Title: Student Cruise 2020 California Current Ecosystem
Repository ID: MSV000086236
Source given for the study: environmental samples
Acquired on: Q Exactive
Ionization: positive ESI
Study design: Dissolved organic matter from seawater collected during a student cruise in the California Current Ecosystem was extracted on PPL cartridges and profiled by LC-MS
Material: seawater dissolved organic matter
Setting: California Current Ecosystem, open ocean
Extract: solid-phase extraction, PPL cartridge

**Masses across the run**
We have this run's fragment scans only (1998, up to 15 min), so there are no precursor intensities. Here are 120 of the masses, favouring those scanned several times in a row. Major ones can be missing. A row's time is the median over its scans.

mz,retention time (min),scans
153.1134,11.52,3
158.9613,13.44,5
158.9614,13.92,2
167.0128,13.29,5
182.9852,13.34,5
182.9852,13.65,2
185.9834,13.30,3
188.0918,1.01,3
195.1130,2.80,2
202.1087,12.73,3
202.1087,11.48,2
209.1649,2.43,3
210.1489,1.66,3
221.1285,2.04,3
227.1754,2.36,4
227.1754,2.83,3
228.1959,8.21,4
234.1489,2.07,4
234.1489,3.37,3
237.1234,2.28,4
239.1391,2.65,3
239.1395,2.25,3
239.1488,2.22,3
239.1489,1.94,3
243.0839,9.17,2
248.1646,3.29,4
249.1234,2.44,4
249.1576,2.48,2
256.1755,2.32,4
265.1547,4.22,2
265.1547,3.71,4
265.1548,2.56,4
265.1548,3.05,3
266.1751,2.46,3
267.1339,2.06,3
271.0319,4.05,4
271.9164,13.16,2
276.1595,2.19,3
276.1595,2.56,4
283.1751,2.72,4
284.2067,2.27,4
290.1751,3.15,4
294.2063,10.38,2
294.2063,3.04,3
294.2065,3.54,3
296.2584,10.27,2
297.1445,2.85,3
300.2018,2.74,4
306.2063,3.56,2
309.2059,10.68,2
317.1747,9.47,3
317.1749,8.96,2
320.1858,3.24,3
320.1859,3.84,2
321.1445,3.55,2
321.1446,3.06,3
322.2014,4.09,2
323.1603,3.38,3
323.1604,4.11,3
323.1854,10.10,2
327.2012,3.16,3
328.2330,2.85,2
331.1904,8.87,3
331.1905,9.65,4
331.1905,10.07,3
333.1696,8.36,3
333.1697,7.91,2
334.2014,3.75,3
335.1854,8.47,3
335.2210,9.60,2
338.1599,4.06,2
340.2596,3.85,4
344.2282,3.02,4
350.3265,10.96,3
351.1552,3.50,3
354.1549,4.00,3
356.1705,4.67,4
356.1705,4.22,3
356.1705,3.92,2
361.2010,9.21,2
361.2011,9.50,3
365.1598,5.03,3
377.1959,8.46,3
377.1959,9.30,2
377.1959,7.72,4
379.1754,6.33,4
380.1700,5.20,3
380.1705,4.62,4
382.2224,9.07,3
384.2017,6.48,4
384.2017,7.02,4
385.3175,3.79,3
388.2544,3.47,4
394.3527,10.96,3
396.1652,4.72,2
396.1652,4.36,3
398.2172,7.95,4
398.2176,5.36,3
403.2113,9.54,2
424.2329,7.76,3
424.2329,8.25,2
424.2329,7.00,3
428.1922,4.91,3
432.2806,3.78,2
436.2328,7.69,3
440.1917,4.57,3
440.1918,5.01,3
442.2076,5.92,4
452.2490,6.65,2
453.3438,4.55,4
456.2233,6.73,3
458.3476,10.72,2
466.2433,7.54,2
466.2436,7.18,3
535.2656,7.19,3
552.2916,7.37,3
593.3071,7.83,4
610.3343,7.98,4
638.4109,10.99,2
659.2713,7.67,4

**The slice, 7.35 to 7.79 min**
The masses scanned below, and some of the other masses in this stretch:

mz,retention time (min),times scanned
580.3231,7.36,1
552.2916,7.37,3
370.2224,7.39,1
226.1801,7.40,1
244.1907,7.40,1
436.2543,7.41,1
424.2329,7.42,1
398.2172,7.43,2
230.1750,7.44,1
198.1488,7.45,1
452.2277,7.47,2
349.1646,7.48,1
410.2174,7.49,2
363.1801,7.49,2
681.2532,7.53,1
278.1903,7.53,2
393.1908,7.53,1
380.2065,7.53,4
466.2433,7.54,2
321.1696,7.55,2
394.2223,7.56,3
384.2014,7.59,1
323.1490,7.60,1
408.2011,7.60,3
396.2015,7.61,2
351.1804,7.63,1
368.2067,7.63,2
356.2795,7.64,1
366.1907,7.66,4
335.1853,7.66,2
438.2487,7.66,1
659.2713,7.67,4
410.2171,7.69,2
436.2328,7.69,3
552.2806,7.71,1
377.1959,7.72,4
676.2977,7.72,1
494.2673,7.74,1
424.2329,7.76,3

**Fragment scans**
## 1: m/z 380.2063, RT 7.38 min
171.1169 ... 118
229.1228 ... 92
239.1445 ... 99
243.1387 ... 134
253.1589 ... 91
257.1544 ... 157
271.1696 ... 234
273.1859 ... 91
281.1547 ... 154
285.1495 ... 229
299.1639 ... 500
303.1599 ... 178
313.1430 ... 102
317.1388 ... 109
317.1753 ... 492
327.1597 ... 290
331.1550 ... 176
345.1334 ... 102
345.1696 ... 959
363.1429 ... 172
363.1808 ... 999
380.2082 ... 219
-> C20H30NO6+; most likely C20H26O6 as [M+NH4]+. No structure assigned. (p = 0.99).
Peaks: 380.2082 precursor; 363.1808 C20H27O6+; 345.1696 C20H25O5+; 331.1550 C19H23O5+; 327.1597 C20H23O4+; 317.1753 C19H25O4+; 317.1388 C18H21O5+; 303.1599 C18H23O4+; 285.1495 C18H21O3+; 281.1547 C19H21O2+; 273.1859 C18H25O2+; 271.1696 C18H23O2+; 257.1544 C17H21O2+; 253.1589 C18H21O+; 243.1387 C16H19O2+; 239.1445 C17H19O+; 229.1228 C15H17O2+; 171.1169 C13H15+

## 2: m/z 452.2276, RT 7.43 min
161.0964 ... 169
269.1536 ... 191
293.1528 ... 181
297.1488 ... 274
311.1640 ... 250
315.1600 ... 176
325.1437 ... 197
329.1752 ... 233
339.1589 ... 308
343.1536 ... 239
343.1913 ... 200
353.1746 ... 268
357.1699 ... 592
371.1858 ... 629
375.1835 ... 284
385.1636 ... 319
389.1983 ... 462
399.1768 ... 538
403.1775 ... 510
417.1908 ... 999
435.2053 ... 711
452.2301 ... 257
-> C23H34NO8+; most likely C23H30O8 as [M+NH4]+. No structure assigned. (p = 0.96).
Peaks: 452.2301 precursor; 417.1908 C23H29O7+; 403.1775 C22H27O7+; 389.1983 C22H29O6+; 371.1858 C22H27O5+; 357.1699 C21H25O5+; 353.1746 C22H25O4+; 343.1913 C21H27O4+; 339.1589 C21H23O4+; 329.1752 C20H25O4+; 325.1437 C20H21O4+; 315.1600 C19H23O4+; 311.1640 C20H23O3+; 269.1536 C18H21O2+; 161.0964 C11H13O+

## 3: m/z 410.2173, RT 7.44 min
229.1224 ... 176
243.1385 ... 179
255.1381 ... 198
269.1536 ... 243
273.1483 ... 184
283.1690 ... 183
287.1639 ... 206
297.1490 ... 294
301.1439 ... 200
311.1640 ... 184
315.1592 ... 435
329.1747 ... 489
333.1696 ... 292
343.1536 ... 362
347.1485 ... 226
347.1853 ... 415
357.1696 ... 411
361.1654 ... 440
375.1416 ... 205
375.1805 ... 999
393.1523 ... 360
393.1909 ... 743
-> C21H32NO7+; most likely C21H28O7 as [M+NH4]+. No structure assigned. (p = 0.96).
Peaks: 393.1909 C21H29O7+; 375.1805 C21H27O6+; 361.1654 C20H25O6+; 357.1696 C21H25O5+; 347.1853 C20H27O5+; 333.1696 C19H25O5+; 329.1747 C20H25O4+; 315.1592 C19H23O4+; 311.1640 C20H23O3+; 301.1439 C18H21O4+; 297.1490 C19H21O3+; 269.1536 C18H21O2+; 243.1385 C16H19O2+; 229.1224 C15H17O2+

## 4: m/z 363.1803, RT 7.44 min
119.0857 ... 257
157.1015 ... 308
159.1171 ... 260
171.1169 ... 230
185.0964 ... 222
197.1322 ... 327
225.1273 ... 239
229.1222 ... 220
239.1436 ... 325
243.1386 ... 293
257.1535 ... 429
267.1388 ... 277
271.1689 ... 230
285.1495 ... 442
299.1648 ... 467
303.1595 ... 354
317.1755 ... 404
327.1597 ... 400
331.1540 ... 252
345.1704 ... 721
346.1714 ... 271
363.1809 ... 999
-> Composition C20H27O6+; not identified further. (p = 1.00).
Peaks: 363.1809 precursor; 345.1704 C20H25O5+; 331.1540 C19H23O5+; 327.1597 C20H23O4+; 317.1755 C19H25O4+; 303.1595 C18H23O4+; 299.1648 C19H23O3+; 285.1495 C18H21O3+; 267.1388 C18H19O2+; 257.1535 C17H21O2+; 243.1386 C16H19O2+; 239.1436 C17H19O+; 229.1222 C15H17O2+; 225.1273 C16H17O+; 197.1322 C15H17+; 185.0964 C13H13O+; 171.1169 C13H15+; 159.1171 C12H15+; 157.1015 C12H13+; 119.0857 C9H11+

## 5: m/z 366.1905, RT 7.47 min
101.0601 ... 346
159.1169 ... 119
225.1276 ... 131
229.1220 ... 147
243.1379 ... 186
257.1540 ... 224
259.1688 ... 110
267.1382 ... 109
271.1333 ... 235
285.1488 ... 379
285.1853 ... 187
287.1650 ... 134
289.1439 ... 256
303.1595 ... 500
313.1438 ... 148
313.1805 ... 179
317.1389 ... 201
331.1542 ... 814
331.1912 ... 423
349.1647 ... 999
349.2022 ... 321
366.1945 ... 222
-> C19H28NO6+; most likely C19H24O6 as [M+NH4]+. No structure assigned. (p = 0.97).
Peaks: 366.1945 precursor; 349.1647 C19H25O6+; 331.1542 C19H23O5+; 317.1389 C18H21O5+; 313.1438 C19H21O4+; 303.1595 C18H23O4+; 289.1439 C17H21O4+; 287.1650 C18H23O3+; 285.1488 C18H21O3+; 271.1333 C17H19O3+; 267.1382 C18H19O2+; 257.1540 C17H21O2+; 243.1379 C16H19O2+; 225.1276 C16H17O+; 159.1169 C12H15+; 101.0601 C5H9O2+

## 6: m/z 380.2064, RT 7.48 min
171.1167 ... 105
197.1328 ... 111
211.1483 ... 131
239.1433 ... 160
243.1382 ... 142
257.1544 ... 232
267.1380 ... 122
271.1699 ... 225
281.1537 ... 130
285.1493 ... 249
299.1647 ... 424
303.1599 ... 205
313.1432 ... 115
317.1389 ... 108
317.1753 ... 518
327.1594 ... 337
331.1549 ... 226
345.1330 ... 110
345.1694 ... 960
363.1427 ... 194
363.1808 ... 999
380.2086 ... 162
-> C20H30NO6+; most likely C20H26O6 as [M+NH4]+. No structure assigned. (p = 0.98).
Peaks: 380.2086 precursor; 363.1808 C20H27O6+; 345.1694 C20H25O5+; 331.1549 C19H23O5+; 327.1594 C20H23O4+; 317.1753 C19H25O4+; 317.1389 C18H21O5+; 313.1432 C19H21O4+; 303.1599 C18H23O4+; 299.1647 C19H23O3+; 285.1493 C18H21O3+; 281.1537 C19H21O2+; 271.1699 C18H23O2+; 267.1380 C18H19O2+; 257.1544 C17H21O2+; 243.1382 C16H19O2+; 239.1433 C17H19O+; 211.1483 C16H19+; 197.1328 C15H17+; 171.1167 C13H15+

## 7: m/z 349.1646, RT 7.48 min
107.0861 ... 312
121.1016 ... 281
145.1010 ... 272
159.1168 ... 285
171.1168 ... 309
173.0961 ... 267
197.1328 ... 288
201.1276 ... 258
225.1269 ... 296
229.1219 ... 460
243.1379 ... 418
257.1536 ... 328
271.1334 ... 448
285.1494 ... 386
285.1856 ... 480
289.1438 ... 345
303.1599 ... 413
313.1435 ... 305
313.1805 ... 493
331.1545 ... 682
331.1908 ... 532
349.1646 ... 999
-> Composition C19H25O6+; not identified further. (p = 0.97).
Peaks: 349.1646 precursor; 331.1545 C19H23O5+; 313.1435 C19H21O4+; 303.1599 C18H23O4+; 289.1438 C17H21O4+; 285.1494 C18H21O3+; 271.1334 C17H19O3+; 257.1536 C17H21O2+; 243.1379 C16H19O2+; 201.1276 C14H17O+; 197.1328 C15H17+; 173.0961 C12H13O+; 171.1168 C13H15+; 159.1168 C12H15+; 145.1010 C11H13+; 121.1016 C9H13+; 107.0861 C8H11+

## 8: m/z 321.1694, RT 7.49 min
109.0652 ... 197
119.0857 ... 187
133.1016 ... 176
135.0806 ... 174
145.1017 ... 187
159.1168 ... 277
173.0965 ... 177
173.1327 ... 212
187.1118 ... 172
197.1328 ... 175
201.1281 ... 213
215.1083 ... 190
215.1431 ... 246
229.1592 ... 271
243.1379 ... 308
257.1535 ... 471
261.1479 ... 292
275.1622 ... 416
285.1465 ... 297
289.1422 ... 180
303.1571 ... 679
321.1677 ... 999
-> Precursor loses CH2O2 + H2O to 257.1535, C6H10O5 to 159.1168. Small ions: 173.1327 C13H17+, 159.1168 C12H15+, 145.1017 C11H13+, 135.0806 C9H11O+, 133.1016 C10H13+, 119.0857 C9H11+, 109.0652 C7H9O+.

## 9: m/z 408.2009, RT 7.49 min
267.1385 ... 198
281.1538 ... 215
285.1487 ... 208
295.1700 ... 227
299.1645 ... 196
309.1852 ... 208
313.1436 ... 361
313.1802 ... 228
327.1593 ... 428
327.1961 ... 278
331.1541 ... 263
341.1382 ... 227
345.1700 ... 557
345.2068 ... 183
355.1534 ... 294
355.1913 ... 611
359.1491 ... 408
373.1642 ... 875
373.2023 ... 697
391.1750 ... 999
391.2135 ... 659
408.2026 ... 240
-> C21H30NO7+; most likely C21H26O7 as [M+NH4]+. No structure assigned. (p = 0.95).
Peaks: 408.2026 precursor; 391.1750 C21H27O7+; 359.1491 C20H23O6+; 345.1700 C20H25O5+; 341.1382 C20H21O5+; 331.1541 C19H23O5+; 327.1593 C20H23O4+; 313.1802 C20H25O3+; 313.1436 C19H21O4+; 299.1645 C19H23O3+; 295.1700 C20H23O2+; 285.1487 C18H21O3+; 281.1538 C19H21O2+; 267.1385 C18H19O2+

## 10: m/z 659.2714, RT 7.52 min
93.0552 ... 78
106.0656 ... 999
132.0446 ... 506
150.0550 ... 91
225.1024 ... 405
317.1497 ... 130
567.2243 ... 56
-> C35H39N4O9+; most likely C35H38N4O9 as [M+H]+. No structure assigned. (p = 0.92).
Structure candidates for C35H38N4O9 [M+H]+, most likely first: O=C(Nc1ccc(Cc2ccc(NC(=O)OCC(O)CO)cc2)cc1)Nc1ccc(Cc2ccc(NC(=O)OCC(O)CO)cc2)cc1 (in silico) 0.20; other 0.80
Peaks: 567.2243 C32H31N4O6+; 317.1497 C17H21N2O4+; 225.1024 C14H13N2O+; 150.0550 C8H8NO2+; 132.0446 C8H6NO+; 106.0656 C7H8N+; 93.0552 C3H9O3+

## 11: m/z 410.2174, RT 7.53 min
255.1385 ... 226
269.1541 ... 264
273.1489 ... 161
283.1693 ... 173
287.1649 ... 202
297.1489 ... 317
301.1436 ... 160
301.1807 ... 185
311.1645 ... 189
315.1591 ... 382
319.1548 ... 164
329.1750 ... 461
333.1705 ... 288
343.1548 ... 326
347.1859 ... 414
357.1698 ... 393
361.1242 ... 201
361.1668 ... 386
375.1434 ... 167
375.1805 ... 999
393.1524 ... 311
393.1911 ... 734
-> C21H32NO7+; most likely C21H28O7 as [M+NH4]+. No structure assigned. (p = 0.96).
Peaks: 393.1911 C21H29O7+; 375.1805 C21H27O6+; 361.1668 C20H25O6+; 357.1698 C21H25O5+; 347.1859 C20H27O5+; 343.1548 C20H23O5+; 333.1705 C19H25O5+; 329.1750 C20H25O4+; 319.1548 C18H23O5+; 315.1591 C19H23O4+; 311.1645 C20H23O3+; 301.1807 C19H25O3+; 301.1436 C18H21O4+; 297.1489 C19H21O3+; 287.1649 C18H23O3+; 283.1693 C19H23O2+; 273.1489 C17H21O3+; 269.1541 C18H21O2+

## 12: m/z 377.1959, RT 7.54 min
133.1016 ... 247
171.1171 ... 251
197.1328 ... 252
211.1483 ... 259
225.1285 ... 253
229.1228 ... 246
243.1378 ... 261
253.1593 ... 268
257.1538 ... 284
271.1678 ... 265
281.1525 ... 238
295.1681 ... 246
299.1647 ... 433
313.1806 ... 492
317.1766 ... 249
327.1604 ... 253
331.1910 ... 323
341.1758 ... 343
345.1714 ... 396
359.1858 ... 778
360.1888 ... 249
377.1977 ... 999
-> Composition C21H29O6+; not identified further. (p = 1.00).
Peaks: 377.1977 precursor; 359.1858 C21H27O5+; 345.1714 C20H25O5+; 341.1758 C21H25O4+; 331.1910 C20H27O4+; 327.1604 C20H23O4+; 317.1766 C19H25O4+; 313.1806 C20H25O3+; 299.1647 C19H23O3+; 257.1538 C17H21O2+; 253.1593 C18H21O+; 243.1378 C16H19O2+; 229.1228 C15H17O2+; 225.1285 C16H17O+; 211.1483 C16H19+; 197.1328 C15H17+; 171.1171 C13H15+; 133.1016 C10H13+

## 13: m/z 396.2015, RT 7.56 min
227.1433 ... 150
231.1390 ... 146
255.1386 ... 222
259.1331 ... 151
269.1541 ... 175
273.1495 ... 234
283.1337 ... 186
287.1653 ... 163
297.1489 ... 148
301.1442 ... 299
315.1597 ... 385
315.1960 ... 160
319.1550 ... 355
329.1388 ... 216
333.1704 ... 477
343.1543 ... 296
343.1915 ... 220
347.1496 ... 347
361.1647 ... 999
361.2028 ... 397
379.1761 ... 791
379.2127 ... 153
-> C20H30NO7+; most likely C20H26O7 as [M+NH4]+. No structure assigned. (p = 0.97).
Peaks: 379.1761 C20H27O7+; 361.1647 C20H25O6+; 347.1496 C19H23O6+; 343.1543 C20H23O5+; 333.1704 C19H25O5+; 329.1388 C19H21O5+; 319.1550 C18H23O5+; 315.1597 C19H23O4+; 301.1442 C18H21O4+; 297.1489 C19H21O3+; 287.1653 C18H23O3+; 283.1337 C18H19O3+; 273.1495 C17H21O3+; 269.1541 C18H21O2+; 259.1331 C16H19O3+; 255.1386 C17H19O2+; 231.1390 C15H19O2+; 227.1433 C16H19O+

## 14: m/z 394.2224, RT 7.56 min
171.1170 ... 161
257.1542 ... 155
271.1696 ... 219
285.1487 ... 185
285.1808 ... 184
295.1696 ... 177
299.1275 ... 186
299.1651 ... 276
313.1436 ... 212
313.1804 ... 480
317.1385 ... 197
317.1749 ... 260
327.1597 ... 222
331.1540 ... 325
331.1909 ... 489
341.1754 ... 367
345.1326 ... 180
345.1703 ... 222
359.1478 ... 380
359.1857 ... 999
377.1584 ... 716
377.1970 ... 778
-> C21H32NO6+; most likely C21H28O6 as [M+NH4]+. No structure assigned. (p = 0.98).
Peaks: 377.1970 C21H29O6+; 359.1857 C21H27O5+; 345.1703 C20H25O5+; 341.1754 C21H25O4+; 331.1909 C20H27O4+; 331.1540 C19H23O5+; 327.1597 C20H23O4+; 317.1749 C19H25O4+; 317.1385 C18H21O5+; 313.1804 C20H25O3+; 313.1436 C19H21O4+; 299.1651 C19H23O3+; 295.1696 C20H23O2+; 285.1487 C18H21O3+; 271.1696 C18H23O2+; 257.1542 C17H21O2+; 171.1170 C13H15+

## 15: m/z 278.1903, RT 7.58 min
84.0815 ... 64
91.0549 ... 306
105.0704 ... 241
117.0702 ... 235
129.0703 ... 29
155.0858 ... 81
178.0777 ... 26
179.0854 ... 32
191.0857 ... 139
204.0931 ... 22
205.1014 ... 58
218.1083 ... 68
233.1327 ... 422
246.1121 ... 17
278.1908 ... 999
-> [M+H]+ of Amitriptyline (C20H23N); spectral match. c1cccc2c1C(=CCCN(C)C)c1ccccc1CC2.
Peaks: 278.1908 precursor; 233.1327 C18H17+; 205.1014 C16H13+ (piece *C=C1c2ccccc2CCc2ccccc21); 191.0857 C15H11+; 179.0854 C14H11+; 155.0858 C12H11+; 129.0703 C10H9+; 117.0702 C9H9+; 105.0704 C8H9+; 91.0549 C7H7+ benzyl/tropylium; 84.0815 C5H10N+

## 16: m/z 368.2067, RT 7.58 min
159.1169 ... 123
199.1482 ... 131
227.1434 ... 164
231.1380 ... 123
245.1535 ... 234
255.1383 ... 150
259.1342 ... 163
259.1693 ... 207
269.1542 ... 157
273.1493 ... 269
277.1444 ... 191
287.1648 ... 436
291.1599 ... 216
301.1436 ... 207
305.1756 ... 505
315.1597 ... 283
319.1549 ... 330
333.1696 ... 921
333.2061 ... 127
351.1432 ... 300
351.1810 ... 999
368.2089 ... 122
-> C19H30NO6+; most likely C19H26O6 as [M+NH4]+. No structure assigned. (p = 0.95).
Peaks: 368.2089 precursor; 351.1810 C19H27O6+; 333.1696 C19H25O5+; 319.1549 C18H23O5+; 315.1597 C19H23O4+; 305.1756 C18H25O4+; 301.1436 C18H21O4+; 291.1599 C17H23O4+; 287.1648 C18H23O3+; 277.1444 C16H21O4+; 273.1493 C17H21O3+; 269.1542 C18H21O2+; 259.1693 C17H23O2+; 259.1342 C16H19O3+; 255.1383 C17H19O2+; 245.1535 C16H21O2+; 231.1380 C15H19O2+; 227.1434 C16H19O+; 199.1482 C15H19+; 159.1169 C12H15+

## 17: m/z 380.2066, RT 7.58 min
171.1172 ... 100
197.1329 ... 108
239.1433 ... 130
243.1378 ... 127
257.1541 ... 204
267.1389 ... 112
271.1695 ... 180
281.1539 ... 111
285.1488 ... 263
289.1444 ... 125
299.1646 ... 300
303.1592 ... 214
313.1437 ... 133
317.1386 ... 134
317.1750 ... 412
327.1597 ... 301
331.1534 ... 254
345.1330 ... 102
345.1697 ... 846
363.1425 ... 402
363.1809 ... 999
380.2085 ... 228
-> C20H30NO6+; most likely C20H26O6 as [M+NH4]+. No structure assigned. (p = 0.97).
Peaks: 380.2085 precursor; 363.1809 C20H27O6+; 345.1697 C20H25O5+; 327.1597 C20H23O4+; 317.1750 C19H25O4+; 317.1386 C18H21O5+; 313.1437 C19H21O4+; 303.1592 C18H23O4+; 299.1646 C19H23O3+; 289.1444 C17H21O4+; 285.1488 C18H21O3+; 281.1539 C19H21O2+; 271.1695 C18H23O2+; 267.1389 C18H19O2+; 257.1541 C17H21O2+; 243.1378 C16H19O2+; 239.1433 C17H19O+; 197.1329 C15H17+; 171.1172 C13H15+

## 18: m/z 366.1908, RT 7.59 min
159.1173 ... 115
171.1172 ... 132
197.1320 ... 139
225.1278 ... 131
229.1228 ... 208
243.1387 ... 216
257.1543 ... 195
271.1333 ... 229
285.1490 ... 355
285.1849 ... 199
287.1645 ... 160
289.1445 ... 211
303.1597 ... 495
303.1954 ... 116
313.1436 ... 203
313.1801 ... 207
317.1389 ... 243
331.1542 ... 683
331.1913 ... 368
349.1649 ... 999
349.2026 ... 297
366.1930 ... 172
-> Composition C19H28NO6+; not identified further. (p = 1.00).
Peaks: 366.1930 precursor; 349.1649 C19H25O6+; 331.1542 C19H23O5+; 317.1389 C18H21O5+; 313.1436 C19H21O4+; 303.1597 C18H23O4+; 289.1445 C17H21O4+; 287.1645 C18H23O3+; 285.1490 C18H21O3+; 271.1333 C17H19O3+; 257.1543 C17H21O2+; 243.1387 C16H19O2+; 229.1228 C15H17O2+; 225.1278 C16H17O+; 171.1172 C13H15+; 159.1173 C12H15+

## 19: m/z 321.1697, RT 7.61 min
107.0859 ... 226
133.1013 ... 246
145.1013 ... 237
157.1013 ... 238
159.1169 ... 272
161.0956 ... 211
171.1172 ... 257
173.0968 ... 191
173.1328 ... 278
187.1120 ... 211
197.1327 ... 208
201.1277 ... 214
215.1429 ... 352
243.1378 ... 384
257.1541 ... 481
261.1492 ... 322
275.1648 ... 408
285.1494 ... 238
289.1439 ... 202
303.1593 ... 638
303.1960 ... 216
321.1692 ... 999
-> Composition C18H25O5+; not identified further. (p = 1.00).
Peaks: 321.1692 precursor; 303.1593 C18H23O4+; 289.1439 C17H21O4+; 285.1494 C18H21O3+; 275.1648 C17H23O3+; 261.1492 C16H21O3+; 257.1541 C17H21O2+; 243.1378 C16H19O2+; 215.1429 C15H19O+; 201.1277 C14H17O+; 197.1327 C15H17+; 187.1120 C13H15O+; 173.1328 C13H17+; 173.0968 C12H13O+; 171.1172 C13H15+; 159.1169 C12H15+; 157.1013 C12H13+; 145.1013 C11H13+; 133.1013 C10H13+; 107.0859 C8H11+

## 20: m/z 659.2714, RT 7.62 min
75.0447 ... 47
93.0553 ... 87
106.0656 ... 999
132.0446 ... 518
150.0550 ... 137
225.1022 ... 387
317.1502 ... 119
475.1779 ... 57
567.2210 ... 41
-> C35H39N4O9+; most likely C35H38N4O9 as [M+H]+. No structure assigned. (p = 0.91).
Structure candidates for C35H38N4O9 [M+H]+, most likely first: O=C(Nc1ccc(Cc2ccc(NC(=O)OCC(O)CO)cc2)cc1)Nc1ccc(Cc2ccc(NC(=O)OCC(O)CO)cc2)cc1 (in silico) 0.20; other 0.80
Peaks: 475.1779 C28H27O7+; 317.1502 C17H21N2O4+; 225.1022 C14H13N2O+; 150.0550 C8H8NO2+; 132.0446 C8H6NO+; 106.0656 C7H8N+; 93.0553 C3H9O3+; 75.0447 C3H7O2+

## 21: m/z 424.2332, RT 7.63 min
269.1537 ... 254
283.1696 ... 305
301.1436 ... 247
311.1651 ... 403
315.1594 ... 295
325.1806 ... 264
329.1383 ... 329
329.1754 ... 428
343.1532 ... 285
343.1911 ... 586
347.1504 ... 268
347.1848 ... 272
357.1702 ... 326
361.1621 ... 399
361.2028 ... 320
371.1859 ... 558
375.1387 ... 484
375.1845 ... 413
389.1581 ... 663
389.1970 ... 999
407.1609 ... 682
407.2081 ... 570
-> C22H34NO7+; most likely C22H30O7 as [M+NH4]+. No structure assigned. (p = 0.95).
Peaks: 407.2081 C22H31O7+; 389.1970 C22H29O6+; 371.1859 C22H27O5+; 361.2028 C21H29O5+; 357.1702 C21H25O5+; 347.1504 C19H23O6+; 343.1911 C21H27O4+; 329.1754 C20H25O4+; 329.1383 C19H21O5+; 325.1806 C21H25O3+; 315.1594 C19H23O4+; 311.1651 C20H23O3+; 283.1696 C19H23O2+

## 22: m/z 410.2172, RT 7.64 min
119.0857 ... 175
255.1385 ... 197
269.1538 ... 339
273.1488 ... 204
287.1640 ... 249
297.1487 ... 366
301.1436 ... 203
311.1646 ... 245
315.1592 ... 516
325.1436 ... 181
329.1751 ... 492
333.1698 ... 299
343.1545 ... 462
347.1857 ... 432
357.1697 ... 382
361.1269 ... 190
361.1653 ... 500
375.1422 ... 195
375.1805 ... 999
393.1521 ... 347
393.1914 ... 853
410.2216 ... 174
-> C21H32NO7+; most likely C21H28O7 as [M+NH4]+. No structure assigned. (p = 0.96).
Peaks: 410.2216 precursor; 393.1914 C21H29O7+; 375.1805 C21H27O6+; 361.1653 C20H25O6+; 357.1697 C21H25O5+; 347.1857 C20H27O5+; 343.1545 C20H23O5+; 333.1698 C19H25O5+; 329.1751 C20H25O4+; 325.1436 C20H21O4+; 315.1592 C19H23O4+; 311.1646 C20H23O3+; 301.1436 C18H21O4+; 297.1487 C19H21O3+; 287.1640 C18H23O3+; 273.1488 C17H21O3+; 269.1538 C18H21O2+; 119.0857 C9H11+

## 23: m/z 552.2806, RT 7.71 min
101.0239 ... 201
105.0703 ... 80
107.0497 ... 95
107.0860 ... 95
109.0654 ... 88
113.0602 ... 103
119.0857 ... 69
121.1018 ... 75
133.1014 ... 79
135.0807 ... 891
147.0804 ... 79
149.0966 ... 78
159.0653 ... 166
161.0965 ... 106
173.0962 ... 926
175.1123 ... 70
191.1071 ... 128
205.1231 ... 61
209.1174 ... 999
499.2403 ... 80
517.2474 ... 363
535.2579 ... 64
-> C28H42NO10+; most likely C28H38O10 as [M+NH4]+. No structure assigned. (p = 0.95).
Peaks: 209.1174 C12H17O3+; 205.1231 C13H17O2+; 191.1071 C12H15O2+; 175.1123 C12H15O+; 173.0962 C12H13O+; 161.0965 C11H13O+; 159.0653 C7H11O4+; 149.0966 C10H13O+; 147.0804 C10H11O+; 135.0807 C9H11O+; 133.1014 C10H13+; 121.1018 C9H13+; 119.0857 C9H11+; 113.0602 C6H9O2+; 109.0654 C7H9O+; 107.0860 C8H11+; 107.0497 C7H7O+; 105.0703 C8H9+; 101.0239 C4H5O3+

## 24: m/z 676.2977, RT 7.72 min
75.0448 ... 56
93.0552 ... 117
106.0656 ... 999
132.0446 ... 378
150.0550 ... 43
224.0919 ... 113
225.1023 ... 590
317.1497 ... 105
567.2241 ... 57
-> This mass peaks at the same time as that of scan 10, and together they fit one molecule, C35H38N4O9, as [M+H]+ there and [M+NH4]+ here. That would make the ion C35H42N5O9+.
Structure candidates for C35H38N4O9 [M+NH4]+, most likely first: O=C(Nc1ccc(Cc2ccc(NC(=O)OCC(O)CO)cc2)cc1)Nc1ccc(Cc2ccc(NC(=O)OCC(O)CO)cc2)cc1 (in silico) 0.20; other 0.80
Peaks: 567.2241 C32H31N4O6+; 317.1497 C17H21N2O4+; 225.1023 C14H13N2O+; 224.0919 C11H14NO4+; 150.0550 C8H8NO2+; 132.0446 C8H6NO+; 106.0656 C7H8N+; 93.0552 C3H9O3+; 75.0448 C3H7O2+

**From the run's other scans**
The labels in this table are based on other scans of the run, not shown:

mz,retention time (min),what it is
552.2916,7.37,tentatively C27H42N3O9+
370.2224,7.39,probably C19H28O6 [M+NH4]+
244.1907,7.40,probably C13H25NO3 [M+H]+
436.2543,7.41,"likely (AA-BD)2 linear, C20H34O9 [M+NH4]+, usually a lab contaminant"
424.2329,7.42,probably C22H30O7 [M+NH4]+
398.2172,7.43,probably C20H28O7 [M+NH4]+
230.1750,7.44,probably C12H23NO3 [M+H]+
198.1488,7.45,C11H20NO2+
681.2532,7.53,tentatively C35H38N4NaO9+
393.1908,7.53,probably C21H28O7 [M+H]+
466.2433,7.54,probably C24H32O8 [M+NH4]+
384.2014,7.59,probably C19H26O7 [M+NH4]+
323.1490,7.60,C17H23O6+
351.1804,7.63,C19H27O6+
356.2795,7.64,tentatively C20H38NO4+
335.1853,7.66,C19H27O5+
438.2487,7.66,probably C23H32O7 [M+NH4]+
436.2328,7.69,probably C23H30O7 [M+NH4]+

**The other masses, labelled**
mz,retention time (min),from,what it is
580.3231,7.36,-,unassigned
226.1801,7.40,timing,probably [M+H-H2O]+ of the molecule that gives 244.1907 (C13H25NO3)
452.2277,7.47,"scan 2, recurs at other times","probably C23H30O8 [M+NH4]+ (perhaps background, or a peak's tail)"
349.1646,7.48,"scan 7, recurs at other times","C19H25O6+ (perhaps background, or a peak's tail)"
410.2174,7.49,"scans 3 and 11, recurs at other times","probably C21H28O7 [M+NH4]+ (perhaps background, or a peak's tail)"
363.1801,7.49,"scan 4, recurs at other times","C20H27O6+ (perhaps background, or a peak's tail)"
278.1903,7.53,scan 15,"putatively Amitriptyline, C20H23N [M+H]+"
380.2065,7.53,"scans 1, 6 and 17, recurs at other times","probably C20H26O6 [M+NH4]+ (perhaps background, or a peak's tail)"
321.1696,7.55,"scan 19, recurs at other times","C18H25O5+ (perhaps background, or a peak's tail)"
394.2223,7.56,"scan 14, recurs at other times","probably C21H28O6 [M+NH4]+ (perhaps background, or a peak's tail)"
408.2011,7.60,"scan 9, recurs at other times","probably C21H26O7 [M+NH4]+ (perhaps background, or a peak's tail)"
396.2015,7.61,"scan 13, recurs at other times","probably C20H26O7 [M+NH4]+ (perhaps background, or a peak's tail)"
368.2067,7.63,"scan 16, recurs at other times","probably C19H26O6 [M+NH4]+ (perhaps background, or a peak's tail)"
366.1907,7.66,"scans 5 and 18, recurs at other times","probably C19H24O6 [M+NH4]+ (perhaps background, or a peak's tail)"
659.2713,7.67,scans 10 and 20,probably C35H38N4O9 [M+H]+
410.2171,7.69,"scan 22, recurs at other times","probably C21H28O7 [M+NH4]+ (perhaps background, or a peak's tail)"
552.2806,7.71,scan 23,probably C28H38O10 [M+NH4]+
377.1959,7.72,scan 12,C21H29O6+
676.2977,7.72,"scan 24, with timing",probably [M+NH4]+ of the molecule that gives 659.2713 (C35H38N4O9)
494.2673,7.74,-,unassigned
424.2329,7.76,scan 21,probably C22H30O7 [M+NH4]+

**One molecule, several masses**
- At 7.40 min, 2 masses probably come from one molecule, C13H25NO3: 244.1907 [M+H]+ and 226.1801 [M+H-H2O]+.
- At 7.67 min, 2 masses probably come from one molecule, C35H38N4O9: 659.2713 [M+H]+ and 676.2977 [M+NH4]+.